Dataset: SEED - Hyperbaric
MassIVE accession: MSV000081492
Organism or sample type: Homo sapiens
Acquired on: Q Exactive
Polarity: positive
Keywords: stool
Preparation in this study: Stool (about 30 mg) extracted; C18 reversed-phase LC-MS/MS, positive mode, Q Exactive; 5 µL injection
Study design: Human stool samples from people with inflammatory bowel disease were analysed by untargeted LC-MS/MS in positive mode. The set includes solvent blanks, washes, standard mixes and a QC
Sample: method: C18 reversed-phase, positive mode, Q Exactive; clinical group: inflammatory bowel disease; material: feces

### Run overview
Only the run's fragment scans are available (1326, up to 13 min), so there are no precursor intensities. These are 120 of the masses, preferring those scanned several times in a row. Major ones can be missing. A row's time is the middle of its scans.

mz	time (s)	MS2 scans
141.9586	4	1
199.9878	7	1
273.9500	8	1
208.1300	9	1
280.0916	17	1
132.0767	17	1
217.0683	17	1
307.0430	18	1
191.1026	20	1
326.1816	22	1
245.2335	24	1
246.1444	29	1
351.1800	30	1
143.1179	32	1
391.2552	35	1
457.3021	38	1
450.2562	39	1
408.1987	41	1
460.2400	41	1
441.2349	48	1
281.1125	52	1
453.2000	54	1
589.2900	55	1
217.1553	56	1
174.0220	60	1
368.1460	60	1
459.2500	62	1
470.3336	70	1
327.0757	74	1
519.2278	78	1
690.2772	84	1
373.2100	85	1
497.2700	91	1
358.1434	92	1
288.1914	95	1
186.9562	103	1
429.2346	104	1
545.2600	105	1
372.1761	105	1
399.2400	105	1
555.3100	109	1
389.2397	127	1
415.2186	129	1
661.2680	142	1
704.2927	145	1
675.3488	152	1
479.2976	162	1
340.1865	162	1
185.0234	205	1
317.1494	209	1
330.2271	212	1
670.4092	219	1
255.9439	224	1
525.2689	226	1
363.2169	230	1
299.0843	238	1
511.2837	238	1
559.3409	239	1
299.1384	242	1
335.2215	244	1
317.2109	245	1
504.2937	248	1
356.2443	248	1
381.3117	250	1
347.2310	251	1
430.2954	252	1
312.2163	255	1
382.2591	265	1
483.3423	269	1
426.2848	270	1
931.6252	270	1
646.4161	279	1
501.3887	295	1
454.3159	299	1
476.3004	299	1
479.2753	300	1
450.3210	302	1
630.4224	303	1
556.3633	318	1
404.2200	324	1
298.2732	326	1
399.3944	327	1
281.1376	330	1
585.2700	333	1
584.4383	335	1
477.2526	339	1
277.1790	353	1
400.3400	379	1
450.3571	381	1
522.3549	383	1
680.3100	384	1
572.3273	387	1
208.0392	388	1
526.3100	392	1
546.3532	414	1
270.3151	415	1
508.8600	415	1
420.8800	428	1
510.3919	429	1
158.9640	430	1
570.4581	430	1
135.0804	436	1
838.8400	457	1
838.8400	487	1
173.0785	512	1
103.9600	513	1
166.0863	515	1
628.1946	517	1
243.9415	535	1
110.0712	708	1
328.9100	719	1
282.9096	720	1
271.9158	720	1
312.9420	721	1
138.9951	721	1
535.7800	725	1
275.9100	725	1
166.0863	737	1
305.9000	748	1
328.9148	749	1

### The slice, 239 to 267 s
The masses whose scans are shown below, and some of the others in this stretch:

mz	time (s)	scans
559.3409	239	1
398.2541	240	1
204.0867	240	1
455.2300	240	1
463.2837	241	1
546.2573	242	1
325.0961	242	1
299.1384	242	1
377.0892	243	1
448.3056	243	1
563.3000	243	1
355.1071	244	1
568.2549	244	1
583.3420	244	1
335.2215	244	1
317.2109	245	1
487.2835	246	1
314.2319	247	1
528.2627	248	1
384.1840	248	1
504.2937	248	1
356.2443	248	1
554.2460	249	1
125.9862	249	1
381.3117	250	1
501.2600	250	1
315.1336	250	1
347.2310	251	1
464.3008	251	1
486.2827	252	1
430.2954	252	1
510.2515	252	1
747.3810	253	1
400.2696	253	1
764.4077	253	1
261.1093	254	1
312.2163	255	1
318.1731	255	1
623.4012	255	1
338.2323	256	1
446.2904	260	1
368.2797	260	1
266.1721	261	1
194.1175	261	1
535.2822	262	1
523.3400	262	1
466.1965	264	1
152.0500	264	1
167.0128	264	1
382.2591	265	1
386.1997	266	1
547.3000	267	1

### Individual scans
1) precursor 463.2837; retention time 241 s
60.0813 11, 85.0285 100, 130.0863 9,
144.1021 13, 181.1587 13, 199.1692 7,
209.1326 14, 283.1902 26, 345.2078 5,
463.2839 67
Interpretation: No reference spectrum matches. Ranked ion formulas (unconfirmed): C22H43N2O6S+, score 0.28. Small ions: 144.1021 C7H14NO2+, 130.0863 C6H12NO2+, 85.0285 C4H5O2+, 60.0813 C3H10N+.

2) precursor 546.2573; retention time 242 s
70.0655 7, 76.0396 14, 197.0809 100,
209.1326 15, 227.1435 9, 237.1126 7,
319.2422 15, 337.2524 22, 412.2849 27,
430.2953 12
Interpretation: Best ion formula, uncertain: C31H36N3O6+. A better scan would help confirm this. (p = 0.51)

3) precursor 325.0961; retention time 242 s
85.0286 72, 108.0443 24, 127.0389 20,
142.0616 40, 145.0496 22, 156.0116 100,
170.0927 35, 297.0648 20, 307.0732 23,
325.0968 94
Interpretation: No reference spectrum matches. Ranked ion formulas (unconfirmed): C13H17N4O4S+, score 0.47. Neutral losses: C2H4 to 297.0648. Small ions: 170.0927 C7H12N3O2+, 145.0496 C6H9O4+, 142.0616 C5H8N3O2+, 108.0443 C6H6NO+, 85.0286 C4H5O2+.

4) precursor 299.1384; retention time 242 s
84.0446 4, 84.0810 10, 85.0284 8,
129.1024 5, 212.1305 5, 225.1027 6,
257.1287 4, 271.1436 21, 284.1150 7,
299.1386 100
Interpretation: Best ion formula, uncertain: C17H19N2O3+. (p = 0.89)

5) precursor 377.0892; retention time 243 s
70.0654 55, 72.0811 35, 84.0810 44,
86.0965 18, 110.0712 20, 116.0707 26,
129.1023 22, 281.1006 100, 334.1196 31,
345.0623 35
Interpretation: Ion C14H18N4NaO5S+, likely [M+Na]+ of C14H18N4O5S; structure open. Another ion of the same compound would help confirm this. (p = 0.86)

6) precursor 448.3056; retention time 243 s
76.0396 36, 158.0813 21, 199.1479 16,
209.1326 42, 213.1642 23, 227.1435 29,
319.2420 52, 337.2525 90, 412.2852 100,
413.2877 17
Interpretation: Ion formula C26H42NO5+; adduct and structure open. (p = 1.00)

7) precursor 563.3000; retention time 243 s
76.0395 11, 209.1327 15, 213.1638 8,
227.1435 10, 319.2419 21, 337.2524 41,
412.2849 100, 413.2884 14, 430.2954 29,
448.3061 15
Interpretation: Ion formula C26H47N2O9S+; adduct and structure open.

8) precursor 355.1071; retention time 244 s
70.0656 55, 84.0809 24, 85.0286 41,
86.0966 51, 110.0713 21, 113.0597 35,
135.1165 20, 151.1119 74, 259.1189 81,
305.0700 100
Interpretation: Appears at about the same time as scan 5, and the two masses fit one molecule, C14H18N4O5S, as [M+Na]+ there and [M+H]+ here. That would make the ion C14H19N4O5S+.

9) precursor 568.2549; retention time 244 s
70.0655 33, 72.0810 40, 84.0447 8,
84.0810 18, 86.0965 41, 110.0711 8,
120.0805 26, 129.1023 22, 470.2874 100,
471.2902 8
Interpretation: [M+Na]+ of C26H43NO9S; a weak lead is CC(CCC(=O)NCC(=O)O)C1CCC2C3C(O)CC4CC(OS(=O)(=O)O)CCC4(C)C3CC(O)C12C or something close to it. (p = 0.51) Likely class: Steroids and steroid derivatives. Another ion of the same compound would help confirm this.

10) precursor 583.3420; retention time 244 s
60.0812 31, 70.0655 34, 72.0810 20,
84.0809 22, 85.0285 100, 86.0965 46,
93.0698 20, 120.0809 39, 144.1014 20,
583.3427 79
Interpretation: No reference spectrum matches. Formula: undetermined. Small ions: 120.0809 C8H10N+, 86.0965 C5H12N+, 85.0285 C4H5O2+, 70.0655 C4H8N+, 60.0812 C3H10N+.

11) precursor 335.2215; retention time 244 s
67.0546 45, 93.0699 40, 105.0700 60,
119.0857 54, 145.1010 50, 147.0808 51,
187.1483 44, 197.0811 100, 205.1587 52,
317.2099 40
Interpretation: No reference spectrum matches. Formula: undetermined. Small ions: 145.1010 C11H13+, 119.0857 C9H11+, 105.0700 C8H9+, 93.0699 C7H9+, 67.0546 C5H7+.

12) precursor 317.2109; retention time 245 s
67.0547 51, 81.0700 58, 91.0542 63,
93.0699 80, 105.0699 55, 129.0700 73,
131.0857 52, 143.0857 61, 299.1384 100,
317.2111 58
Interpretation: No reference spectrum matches. Formula: undetermined. Small ions: 143.0857 C11H11+, 129.0700 C10H9+, 93.0699 C7H9+, 91.0542 C7H7+, 81.0700 C6H9+.

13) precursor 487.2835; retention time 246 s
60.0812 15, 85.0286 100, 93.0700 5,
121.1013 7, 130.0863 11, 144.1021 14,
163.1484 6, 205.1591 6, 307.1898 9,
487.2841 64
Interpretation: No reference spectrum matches. Ranked ion formulas (unconfirmed): C24H43N2O6S+, score 0.69. Small ions: 144.1021 C7H14NO2+, 130.0863 C6H12NO2+, 121.1013 C9H13+, 85.0286 C4H5O2+, 60.0812 C3H10N+.

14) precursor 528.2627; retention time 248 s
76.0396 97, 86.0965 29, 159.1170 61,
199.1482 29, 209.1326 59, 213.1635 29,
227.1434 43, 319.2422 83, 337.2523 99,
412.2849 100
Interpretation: Ion formula C26H42NO8S+; adduct and structure open. (p = 1.00)

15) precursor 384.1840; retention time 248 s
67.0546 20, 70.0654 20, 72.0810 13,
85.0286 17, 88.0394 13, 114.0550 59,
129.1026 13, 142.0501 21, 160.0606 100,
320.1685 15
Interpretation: Formula C19H29NO5S ([M+H]+), rings plus double bonds: 6. No structure assigned.

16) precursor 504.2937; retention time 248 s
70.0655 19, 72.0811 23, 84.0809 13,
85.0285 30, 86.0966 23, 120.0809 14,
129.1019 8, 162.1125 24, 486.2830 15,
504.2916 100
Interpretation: Ion C26H43NNaO7+, likely [M+Na]+ of C26H43NO7; structure open. Another ion of the same compound would help confirm this. (p = 0.74)

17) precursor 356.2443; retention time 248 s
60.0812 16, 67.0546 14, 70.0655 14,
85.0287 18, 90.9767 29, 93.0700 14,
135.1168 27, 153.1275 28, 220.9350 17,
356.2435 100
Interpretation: CAR 12:2;O, C19H33NO5, [M+H]+; acylcarnitine by its class-specific fragments.

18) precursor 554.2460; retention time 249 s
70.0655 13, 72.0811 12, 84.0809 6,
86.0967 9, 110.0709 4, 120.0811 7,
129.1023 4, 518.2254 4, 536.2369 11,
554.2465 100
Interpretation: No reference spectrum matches. Ranked ion formulas (unconfirmed): C27H37N3NaO8+, score 0.13. Neutral losses: H2O to 536.2369, 2 H2O to 518.2254. Small ions: 120.0811 C8H10N+, 86.0967 C5H12N+, 84.0809 C5H10N+, 72.0811 C4H10N+, 70.0655 C4H8N+.

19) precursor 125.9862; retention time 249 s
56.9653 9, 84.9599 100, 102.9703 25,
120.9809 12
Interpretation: Reads as calcium adduct ion (CaC3H4NO2+). (p = 0.65)

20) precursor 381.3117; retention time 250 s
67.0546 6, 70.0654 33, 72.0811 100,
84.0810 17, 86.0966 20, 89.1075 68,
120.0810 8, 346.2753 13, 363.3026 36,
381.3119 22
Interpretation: Ion C22H41N2O3+, likely [M+H]+ of C22H40N2O3; structure open. (p = 0.77).
Possible structures for C22H40N2O3 [M+H]+ (probability):
- 0.11 CCCCCC(O)C=CC1CCC(=O)C1CCCCC(=O)NCCCCN (in silico)
- 0.89 other

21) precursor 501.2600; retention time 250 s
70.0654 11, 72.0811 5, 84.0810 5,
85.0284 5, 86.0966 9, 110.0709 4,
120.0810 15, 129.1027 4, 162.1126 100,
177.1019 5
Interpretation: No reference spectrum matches. Ranked ion formulas (unconfirmed): C27H37N2O7+, score 0.32. Small ions: 162.1126 C7H16NO3+, 120.0810 C8H10N+, 86.0966 C5H12N+, 84.0810 C5H10N+, 70.0654 C4H8N+.

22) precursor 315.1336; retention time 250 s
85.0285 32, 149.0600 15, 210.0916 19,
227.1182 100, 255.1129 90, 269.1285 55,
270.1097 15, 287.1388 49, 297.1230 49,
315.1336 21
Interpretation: Ion C17H19N2O4+, likely [M+H]+ of C17H18N2O4; structure open. (p = 0.96). Likely class: Tetrapyrroles and derivatives.
Possible structures for C17H18N2O4 [M+H]+ (probability):
- 0.18 C=CC1=C(C)C(=O)NC1=Cc1[nH]c(C=O)c(CCC(=O)O)c1C
- 0.09 C=CC1=C(C)C(=Cc2[nH]c(C=O)c(CCC(=O)O)c2C)NC1=O
- 0.73 other

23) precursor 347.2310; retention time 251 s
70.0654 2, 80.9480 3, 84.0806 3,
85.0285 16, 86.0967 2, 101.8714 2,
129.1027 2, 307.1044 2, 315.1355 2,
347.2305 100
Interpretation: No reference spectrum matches. Formula: undetermined. Small ions: 129.1027 C6H13N2O+, 86.0967 C5H12N+, 85.0285 C4H5O2+, 84.0806 C5H10N+, 70.0654 C4H8N+.

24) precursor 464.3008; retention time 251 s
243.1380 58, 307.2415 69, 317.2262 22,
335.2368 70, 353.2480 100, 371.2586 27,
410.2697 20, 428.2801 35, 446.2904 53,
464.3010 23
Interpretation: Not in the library, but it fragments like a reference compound (CC(CCC(=O)OCCN)C1CCC2C3C(O)CC4CC(O)CCC4(C)C3CC(=O)C12C) offset by +13.9793 = +O -H2. Ion C26H42NO6+, neutral C26H41NO6. Likely change: CH2 oxidized to a carbonyl. The formula is firmer than the structure.

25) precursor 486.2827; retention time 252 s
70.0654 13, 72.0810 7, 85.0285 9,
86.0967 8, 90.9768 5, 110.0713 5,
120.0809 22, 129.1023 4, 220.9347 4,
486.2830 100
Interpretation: Ion C26H41NNaO6+, likely [M+Na]+ of C26H41NO6; structure open. (p = 0.91) Likely class: Steroids and steroid derivatives. Another ion of the same compound would help confirm this.

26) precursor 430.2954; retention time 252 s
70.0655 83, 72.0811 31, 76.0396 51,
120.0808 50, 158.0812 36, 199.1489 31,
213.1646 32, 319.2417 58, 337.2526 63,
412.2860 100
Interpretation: Ion formula C26H40NO4+; adduct and structure open. (p = 1.00)

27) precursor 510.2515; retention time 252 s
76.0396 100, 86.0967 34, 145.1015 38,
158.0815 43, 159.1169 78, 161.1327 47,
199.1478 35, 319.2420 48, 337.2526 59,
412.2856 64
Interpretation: Best ion formula, uncertain: C26H40NO7S+. (p = 0.63) Likely class: Steroids and steroid derivatives.

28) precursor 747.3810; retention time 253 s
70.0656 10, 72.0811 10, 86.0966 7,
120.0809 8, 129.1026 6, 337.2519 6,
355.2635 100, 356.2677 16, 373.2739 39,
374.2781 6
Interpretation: Ion formula C36H59O16+; adduct and structure open. (p = 0.97) Likely class: Steroids and steroid derivatives.

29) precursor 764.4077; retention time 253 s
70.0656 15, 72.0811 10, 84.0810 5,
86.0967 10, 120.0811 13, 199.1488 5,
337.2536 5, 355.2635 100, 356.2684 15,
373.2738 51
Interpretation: Ion C36H62NO16+, likely [M+NH4]+ of C36H58O16; structure open. (p = 0.92).
Possible structures for C36H58O16 [M+NH4]+ (probability):
- 0.06 CC(CCC(=O)O)C1CCC2C3C(O)CC4CC(OC5OC(C(=O)O)C(O)C(OC6OC(CO)C(O)C(O)C6O)C5O)CCC4(C)C3CC(O)C12C (in silico)
- 0.05 CC(CCC(=O)O)C1CCC2C3C(O)CC4CC(OC5OC(C(=O)O)C(OC6OC(CO)C(O)C(O)C6O)C(O)C5O)CCC4(C)C3CC(O)C12C (in silico)
- 0.89 other

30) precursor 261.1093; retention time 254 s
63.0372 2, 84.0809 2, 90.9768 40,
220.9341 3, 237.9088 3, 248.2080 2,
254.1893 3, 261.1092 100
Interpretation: Reads as inorganic or metal-containing ion. (p = 0.80)

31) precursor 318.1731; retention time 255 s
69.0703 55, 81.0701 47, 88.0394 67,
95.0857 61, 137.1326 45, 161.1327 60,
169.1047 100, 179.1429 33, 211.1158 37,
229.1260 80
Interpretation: Ion C15H28NO4S+, likely [M+H]+ of C15H27NO4S; structure open. (p = 0.75). Likely class: Carboxylic acids and derivatives.
Possible structures for C15H27NO4S [M+H]+ (probability):
- 0.05 CCCCCCC=CCC(CC(=O)O)SCC(N)C(=O)O (in silico)
- 0.05 CCCCCCCC1CC(SCC(N)C(=O)O)CC(=O)O1 (in silico)
- 0.90 other

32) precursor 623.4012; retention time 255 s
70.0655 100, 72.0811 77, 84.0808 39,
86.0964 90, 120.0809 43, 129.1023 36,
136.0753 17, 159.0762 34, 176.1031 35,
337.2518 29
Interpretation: Ion C32H55N4O8+, likely [M+H]+ of C32H54N4O8; structure open. (p = 0.90). Likely class: Steroids and steroid derivatives. A better scan would help confirm this.
Possible structures for C32H54N4O8 [M+H]+ (probability):
- 0.19 CC(CCC(=O)NCC(=O)NC(CCCNC(N)=O)C(=O)O)C1CCC2C3C(O)CC4CC(O)CCC4(C)C3CC(O)C12C (in silico)
- 0.81 other

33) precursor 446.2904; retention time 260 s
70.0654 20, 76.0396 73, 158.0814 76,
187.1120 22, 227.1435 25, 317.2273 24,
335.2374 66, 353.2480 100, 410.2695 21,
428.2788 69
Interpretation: Level 3: related to the [M+H-H2O]+ ion of glycohyocholic acid, CC(CCC(=O)NCC(=O)O)C1CCC2C3C(O)C(O)C4CC(O)CCC4(C)C3CCC12C, with -H2 (-2.0157 Da). Ion formula C26H40NO5+. The formula is firmer than the structure.

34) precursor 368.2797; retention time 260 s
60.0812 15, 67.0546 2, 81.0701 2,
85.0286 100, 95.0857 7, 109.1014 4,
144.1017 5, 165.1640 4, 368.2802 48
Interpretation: Ion formula C21H38NO4+; adduct and structure open. (p = 0.99) Likely class: Fatty Acyls.

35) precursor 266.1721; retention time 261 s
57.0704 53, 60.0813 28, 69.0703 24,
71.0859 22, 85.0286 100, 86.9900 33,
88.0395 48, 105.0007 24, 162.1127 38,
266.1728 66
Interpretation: Ion C13H25NNaO3+, likely [M+Na]+ of C13H25NO3; structure open. Another ion of the same compound would help confirm this. (p = 0.87)

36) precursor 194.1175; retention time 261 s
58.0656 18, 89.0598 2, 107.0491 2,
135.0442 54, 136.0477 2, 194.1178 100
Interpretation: Tentatively (4-carboxyphenyl)methyl-trimethylazanium, C[N+](C)(C)Cc1ccc(C(=O)O)cc1 (C11H16NO2, [M]+). (p = 0.58).
Possible structures for C11H16NO2 [M]+ (probability):
- 0.58 (4-carboxyphenyl)methyl-trimethylazanium, C[N+](C)(C)Cc1ccc(C(=O)O)cc1
- 0.06 (3-carboxyphenyl)methyl-trimethylazanium, C[N+](C)(C)Cc1cccc(C(=O)O)c1
- 0.36 other

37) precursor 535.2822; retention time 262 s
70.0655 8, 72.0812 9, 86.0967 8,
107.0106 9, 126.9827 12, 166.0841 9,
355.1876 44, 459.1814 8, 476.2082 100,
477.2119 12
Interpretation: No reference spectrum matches. Formula: undetermined. Neutral losses: C3H9N to 476.2082. Small ions: 86.0967 C5H12N+, 72.0812 C4H10N+, 70.0655 C4H8N+.

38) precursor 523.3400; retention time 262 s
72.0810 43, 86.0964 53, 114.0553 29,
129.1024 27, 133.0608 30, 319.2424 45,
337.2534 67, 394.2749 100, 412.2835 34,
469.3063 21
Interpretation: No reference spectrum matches. Formula: undetermined. Small ions: 129.1024 C6H13N2O+, 114.0553 C5H8NO2+, 86.0964 C5H12N+, 72.0810 C4H10N+.

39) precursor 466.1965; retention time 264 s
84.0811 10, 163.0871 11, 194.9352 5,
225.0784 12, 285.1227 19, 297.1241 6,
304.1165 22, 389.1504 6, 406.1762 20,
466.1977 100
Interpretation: Ion C25H28N3O6+, likely [M+H]+ of C25H27N3O6; structure open. A better scan would help confirm this. (p = 0.88).
Possible structures for C25H27N3O6 [M+H]+ (probability):
- 0.24 Uroerythrin, C=CC1=C(C)C(=O)N=C1C=c1[nH]c(=Cc2[nH]c(O)c(C)c2CCC(=O)O)c(CCC(=O)O)c1C
- 0.20 C=CC1=C(C)C(=Cc2[nH]c(C=C3NC(=O)C(C)=C3CCC(=O)O)c(CCC(=O)O)c2C)NC1=O
- 0.56 other

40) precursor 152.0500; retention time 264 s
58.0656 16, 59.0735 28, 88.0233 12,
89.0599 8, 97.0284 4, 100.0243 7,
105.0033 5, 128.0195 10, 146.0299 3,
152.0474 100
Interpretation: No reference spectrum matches. Formula: undetermined. Small ions: 89.0599 C4H9O2+, 58.0656 C3H8N+.

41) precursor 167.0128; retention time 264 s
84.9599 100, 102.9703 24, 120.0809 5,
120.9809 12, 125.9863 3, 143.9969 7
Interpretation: Reads as inorganic or metal-containing ion. (p = 0.80)

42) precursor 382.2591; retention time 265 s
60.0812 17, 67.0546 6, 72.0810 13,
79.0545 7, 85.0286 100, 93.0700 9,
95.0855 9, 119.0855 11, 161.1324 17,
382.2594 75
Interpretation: acylcarnitine; CAR 14:3;O; C21H35NO5; [M+H]+.

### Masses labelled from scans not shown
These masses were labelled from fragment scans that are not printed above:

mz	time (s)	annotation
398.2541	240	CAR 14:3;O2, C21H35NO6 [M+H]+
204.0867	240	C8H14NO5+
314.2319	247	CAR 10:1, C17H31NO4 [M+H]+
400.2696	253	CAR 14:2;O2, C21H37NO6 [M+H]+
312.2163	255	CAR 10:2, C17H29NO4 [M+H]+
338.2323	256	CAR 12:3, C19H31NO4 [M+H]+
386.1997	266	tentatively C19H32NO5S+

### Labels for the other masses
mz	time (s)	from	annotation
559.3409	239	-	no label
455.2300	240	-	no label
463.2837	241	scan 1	no label
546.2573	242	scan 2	tentatively C31H36N3O6+
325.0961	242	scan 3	no label
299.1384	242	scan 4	tentatively C17H19N2O3+
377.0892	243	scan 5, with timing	probably [M+Na]+ of the molecule that gives 355.1071 (C14H18N4O5S)
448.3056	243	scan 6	C26H42NO5+
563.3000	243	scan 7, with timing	probably [M+NH4]+ of the molecule that gives 568.2549 (C26H43NO9S)
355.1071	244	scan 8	probably C14H18N4O5S [M+H]+
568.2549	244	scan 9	tentatively CC(CCC(=O)NCC(=O)O)C1CCC2C3C(O)CC4CC(OS(=O)(=O)O)CCC4(C)C3CC(O)C12C or an isomer, C26H43NO9S [M+Na]+
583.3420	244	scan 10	no label
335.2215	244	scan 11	no label
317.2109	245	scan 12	no label
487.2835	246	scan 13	no label
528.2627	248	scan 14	C26H42NO8S+
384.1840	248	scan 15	probably C19H29NO5S [M+H]+
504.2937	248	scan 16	probably C26H43NO7 [M+Na]+
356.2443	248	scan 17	CAR 12:2;O, C19H33NO5 [M+H]+
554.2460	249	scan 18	no label
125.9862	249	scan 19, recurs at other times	probably a calcium adduct ion (perhaps background, or a peak's tail)
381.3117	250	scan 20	probably C22H40N2O3 [M+H]+
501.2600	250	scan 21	no label
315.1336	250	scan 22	probably C17H18N2O4 [M+H]+
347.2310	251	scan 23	no label
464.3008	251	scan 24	C26H42NO6+
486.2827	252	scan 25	probably C26H41NO6 [M+Na]+
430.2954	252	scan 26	C26H40NO4+
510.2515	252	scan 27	tentatively C26H40NO7S+
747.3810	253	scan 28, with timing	probably [M+H]+ of the molecule that gives 764.4077 (C36H58O16)
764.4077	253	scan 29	probably C36H58O16 [M+NH4]+
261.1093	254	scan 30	probably an inorganic or metal-containing ion
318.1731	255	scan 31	probably C15H27NO4S [M+H]+
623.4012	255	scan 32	probably C32H54N4O8 [M+H]+
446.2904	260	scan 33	C26H40NO5+
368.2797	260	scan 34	C21H38NO4+
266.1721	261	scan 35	probably C13H25NO3 [M+Na]+
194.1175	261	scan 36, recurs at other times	tentatively (4-carboxyphenyl)methyl-trimethylazanium, C11H16NO2 [M]+, usually a lab contaminant (perhaps background, or a peak's tail)
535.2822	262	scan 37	no label
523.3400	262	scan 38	no label
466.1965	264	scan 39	probably C25H27N3O6 [M+H]+
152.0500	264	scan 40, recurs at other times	no label (perhaps background, or a peak's tail)
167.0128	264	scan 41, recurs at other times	probably an inorganic or metal-containing ion (perhaps background, or a peak's tail)
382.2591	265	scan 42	CAR 14:3;O, C21H35NO5 [M+H]+
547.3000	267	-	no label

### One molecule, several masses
- At 244 s, 2 masses probably come from one molecule, C14H18N4O5S: 355.1071 [M+H]+ and 377.0892 [M+Na]+.
- At 244 s, 2 masses probably come from one molecule, tentatively CC(CCC(=O)NCC(=O)O)C1CCC2C3C(O)CC4CC(OS(=O)(=O)O)CCC4(C)C3CC(O)C12C or an isomer (C26H43NO9S): 568.2549 [M+Na]+ and 563.3000 [M+NH4]+.
- At 253 s, 2 masses probably come from one molecule, C36H58O16: 764.4077 [M+NH4]+ and 747.3810 [M+H]+.